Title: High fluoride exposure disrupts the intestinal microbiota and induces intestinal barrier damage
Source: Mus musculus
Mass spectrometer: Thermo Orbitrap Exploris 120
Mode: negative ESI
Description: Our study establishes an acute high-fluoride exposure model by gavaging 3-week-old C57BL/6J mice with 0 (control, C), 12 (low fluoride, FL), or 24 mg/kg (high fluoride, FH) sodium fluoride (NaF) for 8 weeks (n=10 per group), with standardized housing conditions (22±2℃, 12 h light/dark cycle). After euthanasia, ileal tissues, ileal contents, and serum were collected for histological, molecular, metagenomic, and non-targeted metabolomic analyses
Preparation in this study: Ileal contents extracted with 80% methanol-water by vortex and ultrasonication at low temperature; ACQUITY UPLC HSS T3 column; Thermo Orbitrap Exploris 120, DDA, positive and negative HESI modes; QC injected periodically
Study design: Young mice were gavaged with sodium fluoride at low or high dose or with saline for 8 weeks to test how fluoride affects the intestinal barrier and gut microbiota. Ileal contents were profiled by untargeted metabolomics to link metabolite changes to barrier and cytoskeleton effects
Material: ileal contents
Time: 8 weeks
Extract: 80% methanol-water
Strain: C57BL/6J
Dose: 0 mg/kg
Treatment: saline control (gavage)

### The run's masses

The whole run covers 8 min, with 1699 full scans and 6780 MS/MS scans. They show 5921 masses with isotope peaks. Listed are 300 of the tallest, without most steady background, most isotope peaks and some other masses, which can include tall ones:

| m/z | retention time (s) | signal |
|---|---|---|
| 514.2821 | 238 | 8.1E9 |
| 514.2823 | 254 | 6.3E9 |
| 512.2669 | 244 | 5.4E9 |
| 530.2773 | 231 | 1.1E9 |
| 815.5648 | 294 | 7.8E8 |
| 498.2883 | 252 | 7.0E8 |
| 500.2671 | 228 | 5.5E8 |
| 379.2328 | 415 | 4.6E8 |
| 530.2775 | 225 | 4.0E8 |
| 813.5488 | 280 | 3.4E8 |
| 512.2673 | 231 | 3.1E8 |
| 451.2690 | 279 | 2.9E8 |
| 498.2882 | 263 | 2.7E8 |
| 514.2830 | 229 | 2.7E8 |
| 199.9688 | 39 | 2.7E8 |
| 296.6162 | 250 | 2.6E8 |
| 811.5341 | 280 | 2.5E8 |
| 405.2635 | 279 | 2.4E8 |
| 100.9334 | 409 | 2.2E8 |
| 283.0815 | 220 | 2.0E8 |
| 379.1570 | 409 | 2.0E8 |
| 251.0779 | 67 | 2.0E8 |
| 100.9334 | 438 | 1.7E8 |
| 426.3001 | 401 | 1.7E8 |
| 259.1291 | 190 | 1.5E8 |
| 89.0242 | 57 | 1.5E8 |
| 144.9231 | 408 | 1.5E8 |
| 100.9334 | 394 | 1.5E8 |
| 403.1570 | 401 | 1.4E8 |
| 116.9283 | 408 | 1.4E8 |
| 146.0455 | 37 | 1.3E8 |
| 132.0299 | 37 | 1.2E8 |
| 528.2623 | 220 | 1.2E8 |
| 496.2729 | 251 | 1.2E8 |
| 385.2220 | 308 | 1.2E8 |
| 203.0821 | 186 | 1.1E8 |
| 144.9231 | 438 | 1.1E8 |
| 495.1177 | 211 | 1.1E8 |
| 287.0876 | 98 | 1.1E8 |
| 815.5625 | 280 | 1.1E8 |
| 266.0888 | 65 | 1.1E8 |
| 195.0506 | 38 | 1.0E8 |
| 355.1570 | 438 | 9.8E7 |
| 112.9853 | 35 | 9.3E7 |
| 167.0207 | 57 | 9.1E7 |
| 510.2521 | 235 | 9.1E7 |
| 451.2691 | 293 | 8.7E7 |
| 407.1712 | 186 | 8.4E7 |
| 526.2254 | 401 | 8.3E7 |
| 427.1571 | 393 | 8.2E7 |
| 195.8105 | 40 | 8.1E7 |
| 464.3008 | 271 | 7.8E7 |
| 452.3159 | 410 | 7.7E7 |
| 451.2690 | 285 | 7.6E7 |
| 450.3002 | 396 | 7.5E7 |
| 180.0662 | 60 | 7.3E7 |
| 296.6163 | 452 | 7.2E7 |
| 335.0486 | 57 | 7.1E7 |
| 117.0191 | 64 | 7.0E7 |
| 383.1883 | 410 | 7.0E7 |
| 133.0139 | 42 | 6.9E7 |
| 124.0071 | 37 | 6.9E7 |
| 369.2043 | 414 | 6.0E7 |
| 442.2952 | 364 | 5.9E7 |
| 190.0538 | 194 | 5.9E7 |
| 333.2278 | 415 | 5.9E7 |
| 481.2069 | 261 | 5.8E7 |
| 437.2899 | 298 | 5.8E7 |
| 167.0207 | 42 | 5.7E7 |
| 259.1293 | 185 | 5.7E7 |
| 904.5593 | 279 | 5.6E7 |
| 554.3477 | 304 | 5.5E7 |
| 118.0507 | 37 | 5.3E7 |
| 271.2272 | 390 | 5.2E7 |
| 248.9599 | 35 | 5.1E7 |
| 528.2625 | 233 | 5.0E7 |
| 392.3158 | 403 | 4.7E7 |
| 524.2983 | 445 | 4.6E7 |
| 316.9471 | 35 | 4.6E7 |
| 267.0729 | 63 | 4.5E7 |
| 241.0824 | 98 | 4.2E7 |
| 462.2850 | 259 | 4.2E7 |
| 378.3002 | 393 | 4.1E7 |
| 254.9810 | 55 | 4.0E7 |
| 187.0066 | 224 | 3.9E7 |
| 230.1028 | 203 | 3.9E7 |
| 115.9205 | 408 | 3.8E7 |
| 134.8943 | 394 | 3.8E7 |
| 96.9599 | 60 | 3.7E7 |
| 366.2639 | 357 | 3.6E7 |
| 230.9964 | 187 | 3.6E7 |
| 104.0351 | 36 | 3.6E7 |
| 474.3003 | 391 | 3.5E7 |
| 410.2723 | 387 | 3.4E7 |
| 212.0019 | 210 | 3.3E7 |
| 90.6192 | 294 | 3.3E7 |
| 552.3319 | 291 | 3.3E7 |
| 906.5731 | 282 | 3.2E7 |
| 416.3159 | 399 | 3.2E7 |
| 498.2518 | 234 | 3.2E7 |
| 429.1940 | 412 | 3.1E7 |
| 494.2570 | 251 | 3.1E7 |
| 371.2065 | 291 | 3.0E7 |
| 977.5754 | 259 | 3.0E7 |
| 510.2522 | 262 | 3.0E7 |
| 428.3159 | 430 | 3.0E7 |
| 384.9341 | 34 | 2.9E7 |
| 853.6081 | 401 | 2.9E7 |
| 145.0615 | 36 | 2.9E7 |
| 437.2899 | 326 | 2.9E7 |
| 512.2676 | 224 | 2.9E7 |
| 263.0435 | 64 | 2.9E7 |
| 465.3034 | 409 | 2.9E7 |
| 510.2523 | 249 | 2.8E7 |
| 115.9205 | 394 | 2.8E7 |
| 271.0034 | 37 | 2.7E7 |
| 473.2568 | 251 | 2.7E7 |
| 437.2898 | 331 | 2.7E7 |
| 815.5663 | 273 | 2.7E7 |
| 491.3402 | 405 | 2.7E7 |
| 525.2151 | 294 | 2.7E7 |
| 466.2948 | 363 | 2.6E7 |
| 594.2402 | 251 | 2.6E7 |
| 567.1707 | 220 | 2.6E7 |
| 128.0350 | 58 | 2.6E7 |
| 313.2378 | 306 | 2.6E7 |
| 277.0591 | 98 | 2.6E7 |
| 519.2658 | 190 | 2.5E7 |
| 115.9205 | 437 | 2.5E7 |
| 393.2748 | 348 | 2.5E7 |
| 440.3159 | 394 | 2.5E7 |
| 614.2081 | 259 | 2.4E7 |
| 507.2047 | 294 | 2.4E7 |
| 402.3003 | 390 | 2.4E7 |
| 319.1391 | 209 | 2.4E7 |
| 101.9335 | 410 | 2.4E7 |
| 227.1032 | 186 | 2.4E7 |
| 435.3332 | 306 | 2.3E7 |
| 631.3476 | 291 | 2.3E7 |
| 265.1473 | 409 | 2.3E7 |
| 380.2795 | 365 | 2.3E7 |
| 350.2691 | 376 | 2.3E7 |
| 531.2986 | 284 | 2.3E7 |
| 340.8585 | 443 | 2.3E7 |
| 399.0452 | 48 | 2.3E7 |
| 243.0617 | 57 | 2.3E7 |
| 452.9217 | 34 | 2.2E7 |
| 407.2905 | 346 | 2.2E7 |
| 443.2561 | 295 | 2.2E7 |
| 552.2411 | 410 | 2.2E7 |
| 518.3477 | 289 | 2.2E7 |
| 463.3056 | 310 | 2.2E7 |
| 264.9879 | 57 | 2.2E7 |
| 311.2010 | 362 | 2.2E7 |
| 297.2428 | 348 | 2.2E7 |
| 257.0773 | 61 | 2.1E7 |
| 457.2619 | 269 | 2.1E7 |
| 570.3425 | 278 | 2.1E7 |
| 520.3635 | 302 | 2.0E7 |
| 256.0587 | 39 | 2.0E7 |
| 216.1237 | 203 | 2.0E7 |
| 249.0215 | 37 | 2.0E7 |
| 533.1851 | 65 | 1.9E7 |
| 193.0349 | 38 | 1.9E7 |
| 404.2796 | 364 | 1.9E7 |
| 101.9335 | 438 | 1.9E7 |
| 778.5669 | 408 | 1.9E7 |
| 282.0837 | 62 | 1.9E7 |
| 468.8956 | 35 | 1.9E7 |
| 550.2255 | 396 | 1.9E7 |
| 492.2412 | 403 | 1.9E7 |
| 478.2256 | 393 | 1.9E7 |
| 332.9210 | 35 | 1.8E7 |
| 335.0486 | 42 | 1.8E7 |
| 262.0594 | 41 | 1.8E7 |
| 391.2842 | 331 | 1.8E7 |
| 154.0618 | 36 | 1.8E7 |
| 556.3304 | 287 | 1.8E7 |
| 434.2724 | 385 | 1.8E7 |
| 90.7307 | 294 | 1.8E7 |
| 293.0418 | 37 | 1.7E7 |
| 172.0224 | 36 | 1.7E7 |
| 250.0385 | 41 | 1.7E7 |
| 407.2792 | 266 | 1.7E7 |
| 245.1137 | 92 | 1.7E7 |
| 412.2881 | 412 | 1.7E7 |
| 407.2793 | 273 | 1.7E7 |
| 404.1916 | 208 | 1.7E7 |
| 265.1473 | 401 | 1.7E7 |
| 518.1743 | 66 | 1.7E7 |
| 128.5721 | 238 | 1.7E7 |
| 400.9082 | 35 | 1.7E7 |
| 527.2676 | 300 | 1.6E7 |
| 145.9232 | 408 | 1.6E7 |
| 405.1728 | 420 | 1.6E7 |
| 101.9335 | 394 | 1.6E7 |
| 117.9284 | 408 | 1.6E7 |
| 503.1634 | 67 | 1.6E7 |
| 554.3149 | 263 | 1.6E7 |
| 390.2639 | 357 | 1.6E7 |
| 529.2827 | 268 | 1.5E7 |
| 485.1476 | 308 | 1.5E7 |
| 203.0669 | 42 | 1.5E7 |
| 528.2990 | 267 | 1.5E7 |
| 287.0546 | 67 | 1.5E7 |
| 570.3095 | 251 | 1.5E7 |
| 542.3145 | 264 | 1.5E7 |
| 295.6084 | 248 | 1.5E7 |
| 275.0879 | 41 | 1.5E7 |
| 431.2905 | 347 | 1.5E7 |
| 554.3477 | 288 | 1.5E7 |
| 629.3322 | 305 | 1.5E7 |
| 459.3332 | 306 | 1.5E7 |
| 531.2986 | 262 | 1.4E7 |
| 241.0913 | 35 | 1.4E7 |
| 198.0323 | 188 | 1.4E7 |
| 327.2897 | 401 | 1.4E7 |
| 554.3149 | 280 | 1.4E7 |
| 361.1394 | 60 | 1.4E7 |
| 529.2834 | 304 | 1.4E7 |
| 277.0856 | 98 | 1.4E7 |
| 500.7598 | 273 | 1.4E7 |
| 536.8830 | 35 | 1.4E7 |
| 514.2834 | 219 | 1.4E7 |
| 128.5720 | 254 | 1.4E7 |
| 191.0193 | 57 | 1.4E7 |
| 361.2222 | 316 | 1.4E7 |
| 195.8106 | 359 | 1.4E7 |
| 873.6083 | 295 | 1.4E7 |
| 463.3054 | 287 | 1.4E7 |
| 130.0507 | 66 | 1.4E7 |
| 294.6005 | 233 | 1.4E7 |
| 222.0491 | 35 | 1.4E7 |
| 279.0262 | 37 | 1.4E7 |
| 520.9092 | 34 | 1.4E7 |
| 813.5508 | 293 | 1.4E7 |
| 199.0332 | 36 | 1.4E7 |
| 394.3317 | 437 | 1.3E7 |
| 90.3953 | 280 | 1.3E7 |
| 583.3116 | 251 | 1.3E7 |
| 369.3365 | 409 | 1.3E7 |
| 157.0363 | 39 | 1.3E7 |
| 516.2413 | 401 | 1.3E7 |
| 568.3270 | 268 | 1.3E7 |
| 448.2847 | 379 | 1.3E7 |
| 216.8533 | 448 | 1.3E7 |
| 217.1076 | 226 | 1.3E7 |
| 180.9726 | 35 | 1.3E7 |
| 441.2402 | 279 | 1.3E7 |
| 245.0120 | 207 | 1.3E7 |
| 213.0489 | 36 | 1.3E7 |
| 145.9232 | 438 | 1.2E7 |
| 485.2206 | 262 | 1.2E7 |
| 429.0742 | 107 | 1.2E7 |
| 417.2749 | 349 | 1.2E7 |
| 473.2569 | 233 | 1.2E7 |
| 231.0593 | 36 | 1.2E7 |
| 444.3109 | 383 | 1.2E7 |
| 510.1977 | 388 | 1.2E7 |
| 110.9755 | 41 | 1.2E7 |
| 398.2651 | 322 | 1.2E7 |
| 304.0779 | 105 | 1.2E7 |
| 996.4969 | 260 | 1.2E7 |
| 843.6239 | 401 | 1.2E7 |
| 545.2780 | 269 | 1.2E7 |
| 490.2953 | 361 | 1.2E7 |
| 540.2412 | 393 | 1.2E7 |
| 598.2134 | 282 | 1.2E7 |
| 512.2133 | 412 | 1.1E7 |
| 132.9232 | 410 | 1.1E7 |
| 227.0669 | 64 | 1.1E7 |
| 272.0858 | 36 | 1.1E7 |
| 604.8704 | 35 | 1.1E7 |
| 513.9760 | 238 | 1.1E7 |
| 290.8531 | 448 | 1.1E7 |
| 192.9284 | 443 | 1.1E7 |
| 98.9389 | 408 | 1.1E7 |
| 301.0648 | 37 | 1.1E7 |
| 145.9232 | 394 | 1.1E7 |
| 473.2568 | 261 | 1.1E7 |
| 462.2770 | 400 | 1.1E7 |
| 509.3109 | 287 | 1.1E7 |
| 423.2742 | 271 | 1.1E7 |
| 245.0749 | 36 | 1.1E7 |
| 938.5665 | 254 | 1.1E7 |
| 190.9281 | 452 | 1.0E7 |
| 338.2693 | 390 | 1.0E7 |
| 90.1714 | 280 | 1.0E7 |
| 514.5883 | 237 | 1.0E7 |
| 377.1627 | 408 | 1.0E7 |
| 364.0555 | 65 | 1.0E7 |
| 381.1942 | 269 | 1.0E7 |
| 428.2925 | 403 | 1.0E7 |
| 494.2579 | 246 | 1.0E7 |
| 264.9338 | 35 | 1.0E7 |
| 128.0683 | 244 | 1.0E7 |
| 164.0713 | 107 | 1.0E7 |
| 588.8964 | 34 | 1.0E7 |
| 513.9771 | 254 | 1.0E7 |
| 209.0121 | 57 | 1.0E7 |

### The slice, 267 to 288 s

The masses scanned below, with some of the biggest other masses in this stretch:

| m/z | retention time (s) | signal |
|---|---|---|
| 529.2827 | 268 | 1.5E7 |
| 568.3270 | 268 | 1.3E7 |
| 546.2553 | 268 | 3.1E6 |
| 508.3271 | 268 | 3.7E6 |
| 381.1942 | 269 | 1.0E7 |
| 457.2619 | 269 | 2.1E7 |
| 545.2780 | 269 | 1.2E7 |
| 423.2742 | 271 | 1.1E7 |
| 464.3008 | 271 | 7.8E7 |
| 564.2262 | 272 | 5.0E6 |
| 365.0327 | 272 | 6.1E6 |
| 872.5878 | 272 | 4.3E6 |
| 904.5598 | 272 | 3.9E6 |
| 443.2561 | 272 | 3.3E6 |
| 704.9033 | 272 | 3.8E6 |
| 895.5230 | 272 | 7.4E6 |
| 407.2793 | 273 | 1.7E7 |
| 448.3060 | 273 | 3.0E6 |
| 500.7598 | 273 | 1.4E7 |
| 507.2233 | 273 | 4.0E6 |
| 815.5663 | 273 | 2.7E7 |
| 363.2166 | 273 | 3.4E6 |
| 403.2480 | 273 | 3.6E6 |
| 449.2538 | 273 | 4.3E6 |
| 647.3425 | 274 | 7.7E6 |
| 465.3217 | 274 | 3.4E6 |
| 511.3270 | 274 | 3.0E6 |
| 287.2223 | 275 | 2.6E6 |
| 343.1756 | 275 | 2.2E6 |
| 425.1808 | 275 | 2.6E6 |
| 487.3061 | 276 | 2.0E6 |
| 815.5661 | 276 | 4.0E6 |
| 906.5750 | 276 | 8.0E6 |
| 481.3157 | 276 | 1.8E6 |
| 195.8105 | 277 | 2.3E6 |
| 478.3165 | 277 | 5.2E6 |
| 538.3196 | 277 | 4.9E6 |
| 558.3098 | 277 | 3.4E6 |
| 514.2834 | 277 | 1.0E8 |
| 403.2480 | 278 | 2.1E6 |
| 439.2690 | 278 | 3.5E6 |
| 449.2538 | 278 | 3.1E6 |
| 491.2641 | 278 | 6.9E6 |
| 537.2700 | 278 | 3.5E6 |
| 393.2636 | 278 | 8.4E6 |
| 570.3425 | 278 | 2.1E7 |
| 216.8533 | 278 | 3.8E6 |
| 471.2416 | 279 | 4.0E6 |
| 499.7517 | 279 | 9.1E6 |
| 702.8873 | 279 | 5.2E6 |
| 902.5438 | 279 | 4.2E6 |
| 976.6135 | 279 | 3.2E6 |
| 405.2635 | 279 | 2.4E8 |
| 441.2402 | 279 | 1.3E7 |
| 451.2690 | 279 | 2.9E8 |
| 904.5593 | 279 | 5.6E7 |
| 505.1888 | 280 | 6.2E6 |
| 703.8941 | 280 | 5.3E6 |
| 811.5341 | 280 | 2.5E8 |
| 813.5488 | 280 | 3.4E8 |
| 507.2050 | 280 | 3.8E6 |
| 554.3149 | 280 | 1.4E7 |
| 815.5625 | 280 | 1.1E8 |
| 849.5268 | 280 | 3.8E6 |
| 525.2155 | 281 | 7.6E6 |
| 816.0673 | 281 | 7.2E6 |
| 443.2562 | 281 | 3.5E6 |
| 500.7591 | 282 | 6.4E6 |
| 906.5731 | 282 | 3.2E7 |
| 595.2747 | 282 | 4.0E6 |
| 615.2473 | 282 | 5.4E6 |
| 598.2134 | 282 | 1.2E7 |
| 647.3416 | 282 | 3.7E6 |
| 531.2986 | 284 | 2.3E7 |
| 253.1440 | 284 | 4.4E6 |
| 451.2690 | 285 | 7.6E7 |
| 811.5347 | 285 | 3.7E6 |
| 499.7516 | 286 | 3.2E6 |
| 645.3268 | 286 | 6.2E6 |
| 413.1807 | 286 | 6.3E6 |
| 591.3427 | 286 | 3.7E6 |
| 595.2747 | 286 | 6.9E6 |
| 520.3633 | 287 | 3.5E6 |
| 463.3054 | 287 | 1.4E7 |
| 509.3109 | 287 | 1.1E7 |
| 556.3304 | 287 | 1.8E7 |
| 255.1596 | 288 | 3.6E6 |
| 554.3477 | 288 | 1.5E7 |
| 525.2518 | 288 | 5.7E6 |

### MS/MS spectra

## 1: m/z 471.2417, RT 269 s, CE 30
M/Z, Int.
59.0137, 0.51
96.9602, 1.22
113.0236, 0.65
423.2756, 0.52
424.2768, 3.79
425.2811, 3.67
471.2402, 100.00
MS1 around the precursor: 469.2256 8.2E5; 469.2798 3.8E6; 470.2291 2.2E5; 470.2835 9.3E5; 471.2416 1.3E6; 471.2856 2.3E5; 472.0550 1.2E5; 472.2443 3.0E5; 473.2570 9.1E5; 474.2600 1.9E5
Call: Ion formula C24H39O7S-; adduct and structure open. A better scan would help confirm this.

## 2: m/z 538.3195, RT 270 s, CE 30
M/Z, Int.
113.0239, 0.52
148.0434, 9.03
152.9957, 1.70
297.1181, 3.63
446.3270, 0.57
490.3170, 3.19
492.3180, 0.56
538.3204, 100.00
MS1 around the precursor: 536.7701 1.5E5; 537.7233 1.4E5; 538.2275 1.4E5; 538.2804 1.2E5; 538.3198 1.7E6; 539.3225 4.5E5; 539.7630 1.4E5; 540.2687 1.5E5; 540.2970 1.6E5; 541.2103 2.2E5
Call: Likely Met-CA, CSCCC(NC(=O)CCC(C)C1CCC2C3C(O)CC4CC(O)CCC4(C)C3CC(O)C12C)C(=O)O or a close isomer (C29H49NO6S, [M-H]-).

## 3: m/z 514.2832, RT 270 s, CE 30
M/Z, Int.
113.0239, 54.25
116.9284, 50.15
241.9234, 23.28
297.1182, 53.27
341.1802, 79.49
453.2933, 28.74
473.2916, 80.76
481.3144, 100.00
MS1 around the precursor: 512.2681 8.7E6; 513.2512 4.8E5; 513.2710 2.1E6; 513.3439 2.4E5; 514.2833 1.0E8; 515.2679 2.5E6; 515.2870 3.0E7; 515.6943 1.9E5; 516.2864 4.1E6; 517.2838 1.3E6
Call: Ion formula probably C26H44NO7S-. A better scan would help confirm this. Some main peaks are unassigned, so the spectrum may be mixed.

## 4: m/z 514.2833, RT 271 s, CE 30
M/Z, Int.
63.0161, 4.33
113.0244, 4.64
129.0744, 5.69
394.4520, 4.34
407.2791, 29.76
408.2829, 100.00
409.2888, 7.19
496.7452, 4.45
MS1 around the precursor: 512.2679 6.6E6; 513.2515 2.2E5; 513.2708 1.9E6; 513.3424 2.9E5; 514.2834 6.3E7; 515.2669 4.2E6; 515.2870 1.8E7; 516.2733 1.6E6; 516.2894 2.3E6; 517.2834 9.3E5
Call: Ion formula probably C26H44NO7S-. A better scan would help confirm this.

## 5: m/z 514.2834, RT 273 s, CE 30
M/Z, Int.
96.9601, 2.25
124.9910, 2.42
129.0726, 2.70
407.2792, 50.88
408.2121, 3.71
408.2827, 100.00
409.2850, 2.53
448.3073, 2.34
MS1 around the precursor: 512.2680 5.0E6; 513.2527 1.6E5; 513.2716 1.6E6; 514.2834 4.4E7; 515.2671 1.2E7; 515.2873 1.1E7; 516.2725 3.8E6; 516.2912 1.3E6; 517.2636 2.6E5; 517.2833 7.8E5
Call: Ion formula probably C26H44NO7S-. A better scan would help confirm this.

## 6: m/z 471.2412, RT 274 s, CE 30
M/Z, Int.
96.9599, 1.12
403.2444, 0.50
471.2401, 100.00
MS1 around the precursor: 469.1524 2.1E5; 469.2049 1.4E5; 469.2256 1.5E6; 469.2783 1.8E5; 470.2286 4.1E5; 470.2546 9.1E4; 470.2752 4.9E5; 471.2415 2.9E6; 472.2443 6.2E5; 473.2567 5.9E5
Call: [M-H]- of C24H40O7S; a weak lead is Ursodeoxycholic acid 3-sulfate, CC(CCC(=O)O)C1CCC2C3C(O)CC4CC(OS(=O)(=O)O)CCC4(C)C3CCC12C or something close to it. A better scan would help confirm this.
Structure candidates for C24H40O7S [M-H]-, most likely first: Ursodeoxycholic acid 3-sulfate, CC(CCC(=O)O)C1CCC2C3C(O)CC4CC(OS(=O)(=O)O)CCC4(C)C3CCC12C, p=9% | 3-Ketopetromyzonol sulfate, CC(CCCOS(=O)(=O)O)C1CCC2C3C(O)CC4CC(=O)CCC4(C)C3CC(O)C12C, p=8% | CC(CCCOS(=O)(=O)O)C1CCCC2C1C(O)CC1C2C(O)CC2CC(=O)CCC21C, p=5% | deoxycholic acid 12-sulfate, CC(CCC(=O)O)C1CCC2C3CCC4CC(O)CCC4(C)C3CC(OS(=O)(=O)O)C12C, p=4% | none of these, p=74%

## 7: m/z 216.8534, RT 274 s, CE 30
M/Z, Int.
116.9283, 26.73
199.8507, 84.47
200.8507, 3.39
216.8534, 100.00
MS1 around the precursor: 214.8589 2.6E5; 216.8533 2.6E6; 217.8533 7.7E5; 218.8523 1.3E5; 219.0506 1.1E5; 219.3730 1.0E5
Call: Reads as inorganic or metal-containing ion.

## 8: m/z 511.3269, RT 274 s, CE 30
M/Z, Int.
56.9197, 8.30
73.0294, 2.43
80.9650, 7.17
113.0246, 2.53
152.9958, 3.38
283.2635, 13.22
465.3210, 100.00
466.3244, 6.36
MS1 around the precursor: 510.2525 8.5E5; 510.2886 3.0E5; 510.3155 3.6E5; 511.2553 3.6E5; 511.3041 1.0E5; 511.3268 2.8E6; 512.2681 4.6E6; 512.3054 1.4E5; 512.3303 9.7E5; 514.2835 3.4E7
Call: Peaks explained: 465.3210 C27H45O6-, 283.2635 C18H35O2-. Ion formula probably C28H47O8-.

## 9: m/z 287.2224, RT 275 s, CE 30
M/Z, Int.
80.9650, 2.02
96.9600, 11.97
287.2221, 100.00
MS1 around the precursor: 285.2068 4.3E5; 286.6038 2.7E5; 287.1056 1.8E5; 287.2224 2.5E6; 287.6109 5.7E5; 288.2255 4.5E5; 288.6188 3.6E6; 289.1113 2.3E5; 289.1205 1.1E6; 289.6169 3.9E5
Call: Ion formula probably C16H31O4-.

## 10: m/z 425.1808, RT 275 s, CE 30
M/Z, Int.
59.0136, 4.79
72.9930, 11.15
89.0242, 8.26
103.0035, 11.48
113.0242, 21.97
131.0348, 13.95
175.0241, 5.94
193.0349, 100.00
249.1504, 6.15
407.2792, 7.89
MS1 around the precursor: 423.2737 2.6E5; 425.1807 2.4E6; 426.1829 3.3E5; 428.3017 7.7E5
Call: C21H29O9-; most likely C21H30O9 as [M-H]-. No structure assigned.

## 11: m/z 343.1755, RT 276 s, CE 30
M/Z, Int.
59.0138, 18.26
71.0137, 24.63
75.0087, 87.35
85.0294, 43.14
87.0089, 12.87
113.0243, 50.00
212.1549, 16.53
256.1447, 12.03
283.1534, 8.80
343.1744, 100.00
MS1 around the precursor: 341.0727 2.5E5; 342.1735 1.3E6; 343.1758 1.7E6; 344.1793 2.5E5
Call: Fragment formulas: 113.0243 C5H5O3-, 87.0089 C3H3O3-, 85.0294 C4H5O2-, 75.0087 C2H3O3-, 71.0137 C3H3O2-, 59.0138 C2H3O2-. Ion formula C17H27O7-; adduct and structure open.

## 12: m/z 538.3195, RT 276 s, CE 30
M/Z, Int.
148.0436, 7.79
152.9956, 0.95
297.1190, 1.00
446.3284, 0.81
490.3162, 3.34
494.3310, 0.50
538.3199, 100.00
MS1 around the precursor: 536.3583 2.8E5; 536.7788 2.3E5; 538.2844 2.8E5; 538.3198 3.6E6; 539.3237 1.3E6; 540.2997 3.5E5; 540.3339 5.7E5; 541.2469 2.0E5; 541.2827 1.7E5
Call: Likely Met-CA, CSCCC(NC(=O)CCC(C)C1CCC2C3C(O)CC4CC(O)CCC4(C)C3CC(O)C12C)C(=O)O or a close isomer (C29H49NO6S, [M-H]-).

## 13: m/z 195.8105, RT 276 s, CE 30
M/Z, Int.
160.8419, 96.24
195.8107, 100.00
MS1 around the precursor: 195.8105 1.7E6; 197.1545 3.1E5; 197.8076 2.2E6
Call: Reads as inorganic or metal-containing ion.

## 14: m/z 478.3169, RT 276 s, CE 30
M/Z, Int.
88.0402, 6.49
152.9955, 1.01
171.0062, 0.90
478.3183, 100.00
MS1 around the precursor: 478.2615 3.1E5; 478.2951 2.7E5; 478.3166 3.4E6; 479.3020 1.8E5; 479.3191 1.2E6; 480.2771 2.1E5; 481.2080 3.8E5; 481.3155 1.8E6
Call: C27H44NO6-; most likely C27H45NO6 as [M-H]-. No structure assigned. Class: Steroids and steroid derivatives.
Structure candidates for C27H45NO6 [M-H]-, most likely first: Cholylsarcosine, CC(CCC(=O)N(C)CC(=O)O)C1CCC2C3C(O)CC4CC(O)CCC4(C)C3CC(O)C12C, p=10% | Ala-CA, CC(NC(=O)CCC(C)C1CCC2C3C(O)CC4CC(O)CCC4(C)C3CC(O)C12C)C(=O)O, p=9% | none of these, p=81%

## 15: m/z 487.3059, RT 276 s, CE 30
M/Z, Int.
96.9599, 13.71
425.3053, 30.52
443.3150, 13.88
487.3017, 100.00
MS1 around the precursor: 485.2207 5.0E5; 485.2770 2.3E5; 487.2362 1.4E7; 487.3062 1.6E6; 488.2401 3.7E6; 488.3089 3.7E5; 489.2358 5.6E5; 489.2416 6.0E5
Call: Assigned product ions: 443.3150 C28H43O4-, 425.3053 C28H41O3-. Ion formula probably C29H43O6-. The spectrum may be mixed.
Structure candidates for C29H44O6 [M-H]-, most likely first: C=C(CCC(C)C1CCC2C3C(O)CC4C(C)C(O)CCC4(C)C3C(=O)C(=O)C12C)C(C)C(=O)O, p=13% | CC(=O)C1CCC2(C(=O)O)CCC3(C)C(CC(O)C4C5(C)CCC(=O)C(C)(C)C5CC(O)C43C)C12, p=4% | none of these, p=83%

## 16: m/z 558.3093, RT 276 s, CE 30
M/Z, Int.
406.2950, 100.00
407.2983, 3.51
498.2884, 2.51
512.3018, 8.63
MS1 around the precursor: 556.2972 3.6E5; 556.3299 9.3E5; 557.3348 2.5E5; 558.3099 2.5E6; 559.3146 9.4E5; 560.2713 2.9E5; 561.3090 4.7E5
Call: Ion formula probably C28H48NO8S-. Class: Steroids and steroid derivatives.

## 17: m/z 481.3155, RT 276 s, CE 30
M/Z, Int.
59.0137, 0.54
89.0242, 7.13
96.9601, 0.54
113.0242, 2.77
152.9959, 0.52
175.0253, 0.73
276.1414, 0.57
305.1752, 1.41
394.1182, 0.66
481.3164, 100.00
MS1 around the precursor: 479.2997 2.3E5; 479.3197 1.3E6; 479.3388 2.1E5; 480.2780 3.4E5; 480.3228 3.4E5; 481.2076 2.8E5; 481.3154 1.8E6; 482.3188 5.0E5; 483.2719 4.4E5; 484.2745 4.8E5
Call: Assigned product ions: 305.1752 C18H25O4-, 175.0253 C6H7O6-, 113.0242 C5H5O3-, 89.0242 C3H5O3-. Ion formula probably C27H45O7-.

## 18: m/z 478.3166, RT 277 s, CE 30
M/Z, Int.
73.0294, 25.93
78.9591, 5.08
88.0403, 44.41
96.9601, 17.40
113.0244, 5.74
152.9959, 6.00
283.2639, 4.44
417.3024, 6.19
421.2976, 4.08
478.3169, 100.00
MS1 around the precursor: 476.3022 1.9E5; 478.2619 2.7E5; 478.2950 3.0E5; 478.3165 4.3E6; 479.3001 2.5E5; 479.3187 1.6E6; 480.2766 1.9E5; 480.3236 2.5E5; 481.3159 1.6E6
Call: [M-H]- of C27H45NO6; a weak lead is Ala-CA, CC(NC(=O)CCC(C)C1CCC2C3C(O)CC4CC(O)CCC4(C)C3CC(O)C12C)C(=O)O or something close to it. Class: Steroids and steroid derivatives.

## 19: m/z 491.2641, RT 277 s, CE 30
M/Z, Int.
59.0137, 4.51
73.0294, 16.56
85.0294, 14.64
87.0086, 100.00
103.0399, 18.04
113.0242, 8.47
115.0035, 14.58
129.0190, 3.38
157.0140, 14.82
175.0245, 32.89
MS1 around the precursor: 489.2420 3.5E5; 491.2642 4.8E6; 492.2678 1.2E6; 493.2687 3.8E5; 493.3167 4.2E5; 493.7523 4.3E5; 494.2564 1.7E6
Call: Level 4: C27H40O8 | [M-H]-.

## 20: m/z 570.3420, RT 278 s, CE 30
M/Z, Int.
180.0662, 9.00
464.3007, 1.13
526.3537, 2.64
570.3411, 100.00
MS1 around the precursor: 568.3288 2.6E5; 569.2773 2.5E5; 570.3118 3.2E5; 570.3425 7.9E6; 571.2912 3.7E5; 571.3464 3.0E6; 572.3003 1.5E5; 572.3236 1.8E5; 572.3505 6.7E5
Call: Likely Tyr-CA, CC(CCC(=O)NC(Cc1ccc(O)cc1)C(=O)O)C1CCC2C3C(O)CC4CC(O)CCC4(C)C3CC(O)C12C or a close isomer (C33H49NO7, [M-H]-). Class: Steroids and steroid derivatives.
Structure candidates for C33H49NO7 [M-H]-, most likely first: Tyr-CA, CC(CCC(=O)NC(Cc1ccc(O)cc1)C(=O)O)C1CCC2C3C(O)CC4CC(O)CCC4(C)C3CC(O)C12C, p=10% | Tyr-aMCA, CC(CCC(=O)NC(Cc1ccc(O)cc1)C(=O)O)C1CCC2C3C(O)C(O)C4CC(O)CCC4(C)C3CCC12C (in silico), p=5% | CC(CCC(=O)NC(Cc1ccc(O)cc1)C(=O)O)C1C(O)CC2C3C(O)CC4CC(O)CCC4(C)C3CCC21C (in silico), p=3% | none of these, p=82%

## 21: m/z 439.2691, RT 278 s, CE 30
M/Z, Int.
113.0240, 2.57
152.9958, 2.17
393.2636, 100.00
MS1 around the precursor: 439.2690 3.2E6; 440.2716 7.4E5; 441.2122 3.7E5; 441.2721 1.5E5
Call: Ion formula probably C24H39O7-.

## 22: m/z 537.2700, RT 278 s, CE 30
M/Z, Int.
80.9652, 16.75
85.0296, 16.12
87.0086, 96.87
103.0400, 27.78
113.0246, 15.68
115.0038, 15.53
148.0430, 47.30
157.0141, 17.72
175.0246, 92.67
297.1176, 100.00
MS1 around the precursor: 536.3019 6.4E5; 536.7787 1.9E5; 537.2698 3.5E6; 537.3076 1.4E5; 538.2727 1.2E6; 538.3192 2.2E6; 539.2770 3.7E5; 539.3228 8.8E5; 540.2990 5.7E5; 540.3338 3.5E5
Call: Comes out with scan 19, and the two masses fit one molecule, C27H40O8, as [M-H]- there and [M+HCOO]- here. From this scan alone: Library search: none. No formula scored well.

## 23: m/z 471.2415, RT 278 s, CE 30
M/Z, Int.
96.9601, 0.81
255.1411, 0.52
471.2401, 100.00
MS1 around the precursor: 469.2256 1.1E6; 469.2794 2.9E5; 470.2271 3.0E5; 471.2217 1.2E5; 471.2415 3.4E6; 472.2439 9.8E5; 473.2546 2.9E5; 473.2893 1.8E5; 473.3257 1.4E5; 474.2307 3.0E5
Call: [M-H]- of C24H40O7S; a weak lead is Ursodeoxycholic acid 3-sulfate, CC(CCC(=O)O)C1CCC2C3C(O)CC4CC(OS(=O)(=O)O)CCC4(C)C3CCC12C or something close to it. A better scan would help confirm this.
Structure candidates for C24H40O7S [M-H]-, most likely first: Ursodeoxycholic acid 3-sulfate, CC(CCC(=O)O)C1CCC2C3C(O)CC4CC(OS(=O)(=O)O)CCC4(C)C3CCC12C, p=9% | 3-Ketopetromyzonol sulfate, CC(CCCOS(=O)(=O)O)C1CCC2C3C(O)CC4CC(=O)CCC4(C)C3CC(O)C12C, p=8% | CC(CCCOS(=O)(=O)O)C1CCCC2C1C(O)CC1C2C(O)CC2CC(=O)CCC21C, p=5% | deoxycholic acid 12-sulfate, CC(CCC(=O)O)C1CCC2C3CCC4CC(O)CCC4(C)C3CC(OS(=O)(=O)O)C12C, p=4% | none of these, p=74%

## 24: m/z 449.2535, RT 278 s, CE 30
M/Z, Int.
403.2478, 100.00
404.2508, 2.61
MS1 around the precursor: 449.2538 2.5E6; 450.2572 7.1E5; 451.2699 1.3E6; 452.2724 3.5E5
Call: Ion formula C25H37O7-; adduct and structure open.

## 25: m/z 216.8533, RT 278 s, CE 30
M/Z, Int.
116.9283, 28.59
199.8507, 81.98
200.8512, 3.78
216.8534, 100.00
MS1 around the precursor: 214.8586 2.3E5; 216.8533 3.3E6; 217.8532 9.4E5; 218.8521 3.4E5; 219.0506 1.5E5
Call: Reads as inorganic or metal-containing ion.

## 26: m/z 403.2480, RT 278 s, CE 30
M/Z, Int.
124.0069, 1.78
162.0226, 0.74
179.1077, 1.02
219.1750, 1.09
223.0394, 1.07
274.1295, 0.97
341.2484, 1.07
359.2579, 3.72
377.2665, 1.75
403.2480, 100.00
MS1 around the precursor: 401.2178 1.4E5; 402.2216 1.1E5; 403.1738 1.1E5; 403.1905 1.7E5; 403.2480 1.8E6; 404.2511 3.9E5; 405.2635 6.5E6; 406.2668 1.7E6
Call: Elutes with scan 24, whose fragments include this mass, so it may be a piece formed before the scan. Without that clue: C24H35O5-; most likely C24H36O5 as [M-H]-. No structure assigned.
Structure candidates for C24H36O5 [M-H]-, most likely first: 3alpha,11-Dihydroxy-12-oxo-5beta-chol-9(11)-en-24-oic Acid, CC(CCC(=O)O)C1CCC2C3CCC4CC(O)CCC4(C)C3=C(O)C(=O)C12C, p=9% | 7beta-hydroxy-3,12-dioxo-5beta-cholan-24-oate, CC(CCC(=O)O)C1CCC2C3C(O)CC4CC(=O)CCC4(C)C3CC(=O)C12C, p=5% | 6,7-diketolithocholic acid, CC(CCC(=O)O)C1CCC2C3C(=O)C(=O)C4CC(O)CCC4(C)C3CCC12C, p=4% | CC(CCC(=O)O)C1CCC2C3CC(=O)C4CC(O)CCC4(C)C3CC(=O)C12C (in silico), p=4% | CC(CCC(=O)O)C1CCC2C3CCC4=C(O)C(=O)CCC4(C)C3CC(O)C12C, p=3% | none of these, p=75%

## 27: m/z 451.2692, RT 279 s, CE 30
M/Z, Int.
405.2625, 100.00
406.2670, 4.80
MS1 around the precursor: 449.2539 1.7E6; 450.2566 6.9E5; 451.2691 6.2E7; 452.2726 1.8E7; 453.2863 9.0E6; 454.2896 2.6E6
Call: Ion formula C25H39O7-; adduct and structure open.

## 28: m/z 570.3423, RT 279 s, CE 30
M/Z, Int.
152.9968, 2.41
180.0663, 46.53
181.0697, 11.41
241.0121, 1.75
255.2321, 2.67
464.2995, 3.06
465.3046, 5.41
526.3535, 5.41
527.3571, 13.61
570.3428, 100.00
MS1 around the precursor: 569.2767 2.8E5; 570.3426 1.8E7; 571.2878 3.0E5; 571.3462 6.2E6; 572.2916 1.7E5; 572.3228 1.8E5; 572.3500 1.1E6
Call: Tyr-CA, CC(CCC(=O)NC(Cc1ccc(O)cc1)C(=O)O)C1CCC2C3C(O)CC4CC(O)CCC4(C)C3CC(O)C12C or a close isomer (C33H49NO7, [M-H]-).
Structure candidates for C33H49NO7 [M-H]-, most likely first: Tyr-CA, CC(CCC(=O)NC(Cc1ccc(O)cc1)C(=O)O)C1CCC2C3C(O)CC4CC(O)CCC4(C)C3CC(O)C12C, p=16% | Tyr-aMCA, CC(CCC(=O)NC(Cc1ccc(O)cc1)C(=O)O)C1CCC2C3C(O)C(O)C4CC(O)CCC4(C)C3CCC12C (in silico), p=4% | none of these, p=80%

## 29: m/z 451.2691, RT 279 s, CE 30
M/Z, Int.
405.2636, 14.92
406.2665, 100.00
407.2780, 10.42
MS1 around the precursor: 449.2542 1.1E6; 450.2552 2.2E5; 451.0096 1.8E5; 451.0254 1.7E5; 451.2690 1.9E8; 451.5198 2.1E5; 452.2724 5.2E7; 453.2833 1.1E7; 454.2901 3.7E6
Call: Ion formula C25H39O7-; adduct and structure open. Some main peaks are unassigned, so the spectrum may be mixed.

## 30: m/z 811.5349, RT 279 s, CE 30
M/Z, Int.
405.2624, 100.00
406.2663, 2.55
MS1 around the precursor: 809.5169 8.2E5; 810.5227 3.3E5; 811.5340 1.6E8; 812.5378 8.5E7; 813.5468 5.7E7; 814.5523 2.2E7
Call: Comes out with scan 27, and together they fit one molecule, C24H38O5, as [M+HCOO]- there and [2M-H]- here. That would make the ion C48H75O10-.

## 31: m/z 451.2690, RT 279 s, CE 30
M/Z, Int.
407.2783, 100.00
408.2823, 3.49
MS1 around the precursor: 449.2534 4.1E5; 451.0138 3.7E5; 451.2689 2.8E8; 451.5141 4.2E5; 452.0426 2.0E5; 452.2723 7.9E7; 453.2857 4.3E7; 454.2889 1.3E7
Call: Ion formula probably C25H39O7-. Class: Steroids and steroid derivatives.

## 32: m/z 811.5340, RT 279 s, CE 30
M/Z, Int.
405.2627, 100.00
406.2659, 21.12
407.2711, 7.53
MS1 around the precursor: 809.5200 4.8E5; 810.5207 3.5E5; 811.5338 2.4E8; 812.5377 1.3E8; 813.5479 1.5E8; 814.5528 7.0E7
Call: Comes out with scan 27, and together they fit one molecule, C24H38O5, as [M+HCOO]- there and [2M-H]- here. That would make the ion C48H75O10-.

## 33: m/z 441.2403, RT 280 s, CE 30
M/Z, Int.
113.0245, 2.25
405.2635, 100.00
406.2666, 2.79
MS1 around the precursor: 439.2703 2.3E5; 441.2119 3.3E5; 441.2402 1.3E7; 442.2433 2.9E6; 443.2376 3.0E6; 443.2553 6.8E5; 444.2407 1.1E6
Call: Comes out with scan 27, and the two masses fit one molecule, C24H38O5, as [M+HCOO]- there and [M+Cl]- here. The ion is then C24H38ClO5-.
Structure candidates for C24H38O5 [M+Cl]-, most likely first: 3-Dehydrocholic acid, CC(CCC(=O)O)C1CCC2C3C(O)CC4CC(=O)CCC4(C)C3CC(O)C12C, p=18% | none of these, p=82%

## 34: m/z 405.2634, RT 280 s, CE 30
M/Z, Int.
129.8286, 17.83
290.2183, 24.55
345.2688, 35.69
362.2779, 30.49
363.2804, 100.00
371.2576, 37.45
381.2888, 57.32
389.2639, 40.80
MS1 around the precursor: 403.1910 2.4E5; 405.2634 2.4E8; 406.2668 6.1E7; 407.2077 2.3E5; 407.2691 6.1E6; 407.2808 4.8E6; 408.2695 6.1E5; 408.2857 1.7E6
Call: Appears at about the same time as scan 33, and the two masses fit one molecule, C24H38O5, as [M+Cl]- there and [M-H]- here. So this ion is probably C24H37O5-.

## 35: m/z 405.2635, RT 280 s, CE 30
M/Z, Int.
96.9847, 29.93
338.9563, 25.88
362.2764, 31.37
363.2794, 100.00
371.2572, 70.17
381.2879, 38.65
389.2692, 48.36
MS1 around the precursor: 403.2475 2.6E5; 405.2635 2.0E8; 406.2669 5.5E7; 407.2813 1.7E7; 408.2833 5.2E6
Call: Elutes with scan 33, and together they fit one molecule, C24H38O5, as [M+Cl]- there and [M-H]- here. That would make the ion C24H37O5-.

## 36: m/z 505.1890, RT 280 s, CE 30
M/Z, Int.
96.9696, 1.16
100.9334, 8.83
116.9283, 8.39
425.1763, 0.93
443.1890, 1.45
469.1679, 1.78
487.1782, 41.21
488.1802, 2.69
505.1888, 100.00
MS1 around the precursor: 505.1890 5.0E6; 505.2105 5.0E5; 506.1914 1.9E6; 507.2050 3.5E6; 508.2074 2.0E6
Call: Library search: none. Candidate ion formulas, none certain: C29H30ClN2O4- 0.24. Mass differences fit H2O to 487.1782.

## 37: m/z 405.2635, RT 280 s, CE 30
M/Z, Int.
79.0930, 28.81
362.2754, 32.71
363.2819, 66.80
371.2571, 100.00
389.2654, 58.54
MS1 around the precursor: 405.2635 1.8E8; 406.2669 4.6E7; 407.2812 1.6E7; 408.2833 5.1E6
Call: Elutes with scan 33, and the two masses fit one molecule, C24H38O5, as [M+Cl]- there and [M-H]- here. So this ion is probably C24H37O5-.

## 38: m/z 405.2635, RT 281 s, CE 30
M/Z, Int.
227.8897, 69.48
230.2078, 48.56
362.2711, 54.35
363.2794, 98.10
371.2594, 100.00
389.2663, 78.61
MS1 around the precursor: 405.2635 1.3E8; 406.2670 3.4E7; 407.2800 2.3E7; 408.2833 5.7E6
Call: Comes out with scan 33, and together they fit one molecule, C24H38O5, as [M+Cl]- there and [M-H]- here. That would make the ion C24H37O5-.

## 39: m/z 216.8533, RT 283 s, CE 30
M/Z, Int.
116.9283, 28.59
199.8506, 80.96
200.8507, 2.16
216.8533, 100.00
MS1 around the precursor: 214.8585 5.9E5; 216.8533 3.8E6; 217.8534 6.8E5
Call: Reads as inorganic or metal-containing ion.

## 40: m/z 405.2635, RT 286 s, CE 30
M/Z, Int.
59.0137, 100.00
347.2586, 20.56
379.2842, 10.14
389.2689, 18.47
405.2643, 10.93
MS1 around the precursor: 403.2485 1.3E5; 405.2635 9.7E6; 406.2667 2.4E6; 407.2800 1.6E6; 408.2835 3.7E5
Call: Comes out with scan 33, and the two masses fit one molecule, C24H38O5, as [M+Cl]- there and [M-H]- here. The ion is then C24H37O5-.

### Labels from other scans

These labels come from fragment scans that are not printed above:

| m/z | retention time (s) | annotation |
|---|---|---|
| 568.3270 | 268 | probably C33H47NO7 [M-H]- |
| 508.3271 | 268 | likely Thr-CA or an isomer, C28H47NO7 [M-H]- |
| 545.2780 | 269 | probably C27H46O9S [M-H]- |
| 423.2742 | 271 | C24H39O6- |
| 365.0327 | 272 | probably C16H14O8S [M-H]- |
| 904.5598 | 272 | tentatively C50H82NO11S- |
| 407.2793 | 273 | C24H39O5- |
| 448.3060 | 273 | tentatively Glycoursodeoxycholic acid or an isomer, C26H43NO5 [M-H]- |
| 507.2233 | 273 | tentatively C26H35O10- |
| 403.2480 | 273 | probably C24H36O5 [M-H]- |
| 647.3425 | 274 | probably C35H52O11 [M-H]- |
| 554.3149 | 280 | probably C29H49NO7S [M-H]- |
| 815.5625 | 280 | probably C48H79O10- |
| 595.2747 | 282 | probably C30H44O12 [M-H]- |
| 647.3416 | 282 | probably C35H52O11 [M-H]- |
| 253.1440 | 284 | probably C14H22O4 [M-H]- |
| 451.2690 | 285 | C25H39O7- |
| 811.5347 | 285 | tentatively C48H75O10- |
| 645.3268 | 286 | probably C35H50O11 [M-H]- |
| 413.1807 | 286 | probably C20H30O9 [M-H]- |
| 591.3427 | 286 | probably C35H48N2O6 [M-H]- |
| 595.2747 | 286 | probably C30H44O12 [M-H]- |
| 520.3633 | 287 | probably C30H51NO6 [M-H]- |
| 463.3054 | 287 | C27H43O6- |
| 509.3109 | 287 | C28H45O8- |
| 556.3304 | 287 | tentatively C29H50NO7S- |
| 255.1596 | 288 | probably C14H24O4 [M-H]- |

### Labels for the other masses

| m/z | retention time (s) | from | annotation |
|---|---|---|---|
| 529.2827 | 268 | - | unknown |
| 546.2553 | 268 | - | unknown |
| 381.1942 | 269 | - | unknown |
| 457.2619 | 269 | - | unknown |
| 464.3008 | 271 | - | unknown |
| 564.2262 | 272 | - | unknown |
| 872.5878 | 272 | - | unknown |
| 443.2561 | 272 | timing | probably [M+Cl]- of the molecule that gives 407.2793 (C24H40O5) |
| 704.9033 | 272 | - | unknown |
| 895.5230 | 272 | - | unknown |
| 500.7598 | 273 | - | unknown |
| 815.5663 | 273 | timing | probably [2M-H]- of the molecule that gives 407.2793 (C24H40O5) |
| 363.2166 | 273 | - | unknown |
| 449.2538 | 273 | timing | probably [M+HCOO]- of the molecule that gives 403.2480 (C24H36O5) |
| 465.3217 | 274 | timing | probably an in-source fragment of the molecule that gives 511.3270 (tentatively C28H47O8-) |
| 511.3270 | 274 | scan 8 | tentatively C28H47O8- |
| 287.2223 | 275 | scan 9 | tentatively C16H31O4- |
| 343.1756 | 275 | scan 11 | C17H27O7- |
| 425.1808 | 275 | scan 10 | probably C21H30O9 [M-H]- |
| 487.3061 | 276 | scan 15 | tentatively C29H43O6- (the spectrum may be mixed) |
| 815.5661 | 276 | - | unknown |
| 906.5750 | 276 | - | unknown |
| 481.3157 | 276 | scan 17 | tentatively C27H45O7- |
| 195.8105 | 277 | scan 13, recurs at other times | probably an inorganic or metal-containing ion (perhaps background, or a peak's tail) |
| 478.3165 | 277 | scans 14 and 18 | tentatively Ala-CA or an isomer, C27H45NO6 [M-H]- |
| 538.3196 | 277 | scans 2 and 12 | likely Met-CA or an isomer, C29H49NO6S [M-H]- |
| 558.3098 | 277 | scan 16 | tentatively C28H48NO8S- |
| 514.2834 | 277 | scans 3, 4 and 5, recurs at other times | tentatively C26H44NO7S- (the spectrum may be mixed) (perhaps background, or a peak's tail) |
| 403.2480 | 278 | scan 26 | probably C24H36O5 [M-H]- |
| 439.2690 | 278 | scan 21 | tentatively C24H39O7- |
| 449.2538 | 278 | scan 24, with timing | probably [M+HCOO]- of the molecule that gives 403.2480 (C24H36O5) |
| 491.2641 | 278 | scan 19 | probably C27H40O8 [M-H]- |
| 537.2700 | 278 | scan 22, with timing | probably [M+HCOO]- of the molecule that gives 491.2641 (C27H40O8) |
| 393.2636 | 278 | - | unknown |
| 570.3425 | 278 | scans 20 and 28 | likely Tyr-CA or an isomer, C33H49NO7 [M-H]- |
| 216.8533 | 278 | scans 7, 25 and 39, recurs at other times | probably an inorganic or metal-containing ion (perhaps background, or a peak's tail) |
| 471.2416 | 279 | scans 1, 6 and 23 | tentatively Ursodeoxycholic acid 3-sulfate or an isomer, C24H40O7S [M-H]- |
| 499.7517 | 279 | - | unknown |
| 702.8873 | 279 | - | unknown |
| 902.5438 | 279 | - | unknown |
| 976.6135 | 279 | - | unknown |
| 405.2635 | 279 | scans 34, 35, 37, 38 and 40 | probably C24H38O5 [M-H]- |
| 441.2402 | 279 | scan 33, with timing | probably [M+Cl]- of the molecule that gives 405.2635 (C24H38O5) |
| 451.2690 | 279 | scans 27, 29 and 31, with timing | probably [M+HCOO]- of the molecule that gives 405.2635 (C24H38O5) |
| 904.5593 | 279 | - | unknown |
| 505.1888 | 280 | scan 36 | unknown |
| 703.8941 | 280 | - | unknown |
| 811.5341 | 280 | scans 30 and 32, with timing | probably [2M-H]- of the molecule that gives 405.2635 (C24H38O5) |
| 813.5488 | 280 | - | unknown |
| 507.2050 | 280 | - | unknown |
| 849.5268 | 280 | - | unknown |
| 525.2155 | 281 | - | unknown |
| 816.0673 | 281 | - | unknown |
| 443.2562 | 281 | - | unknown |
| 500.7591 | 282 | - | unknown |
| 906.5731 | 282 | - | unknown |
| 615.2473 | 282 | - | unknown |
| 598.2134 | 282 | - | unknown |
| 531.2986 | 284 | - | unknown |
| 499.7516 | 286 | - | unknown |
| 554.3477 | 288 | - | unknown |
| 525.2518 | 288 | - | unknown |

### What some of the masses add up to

- At 273 s, 3 masses probably come from one molecule, C24H40O5: 407.2793 [M-H]-, 443.2561 [M+Cl]- and 815.5663 [2M-H]-.
- At 273 s, 2 masses probably come from one molecule, C24H36O5: 403.2480 [M-H]- and 449.2538 [M+HCOO]-.
- At 278 s, 2 masses probably come from one molecule, C27H40O8: 491.2641 [M-H]- and 537.2700 [M+HCOO]-.
- At 278 s, 2 masses probably come from one molecule, C24H36O5: 403.2480 [M-H]- and 449.2538 [M+HCOO]-.
- At 279 s, 4 masses probably come from one molecule, C24H38O5: 405.2635 [M-H]-, 451.2690 [M+HCOO]-, 441.2402 [M+Cl]- and 811.5341 [2M-H]-.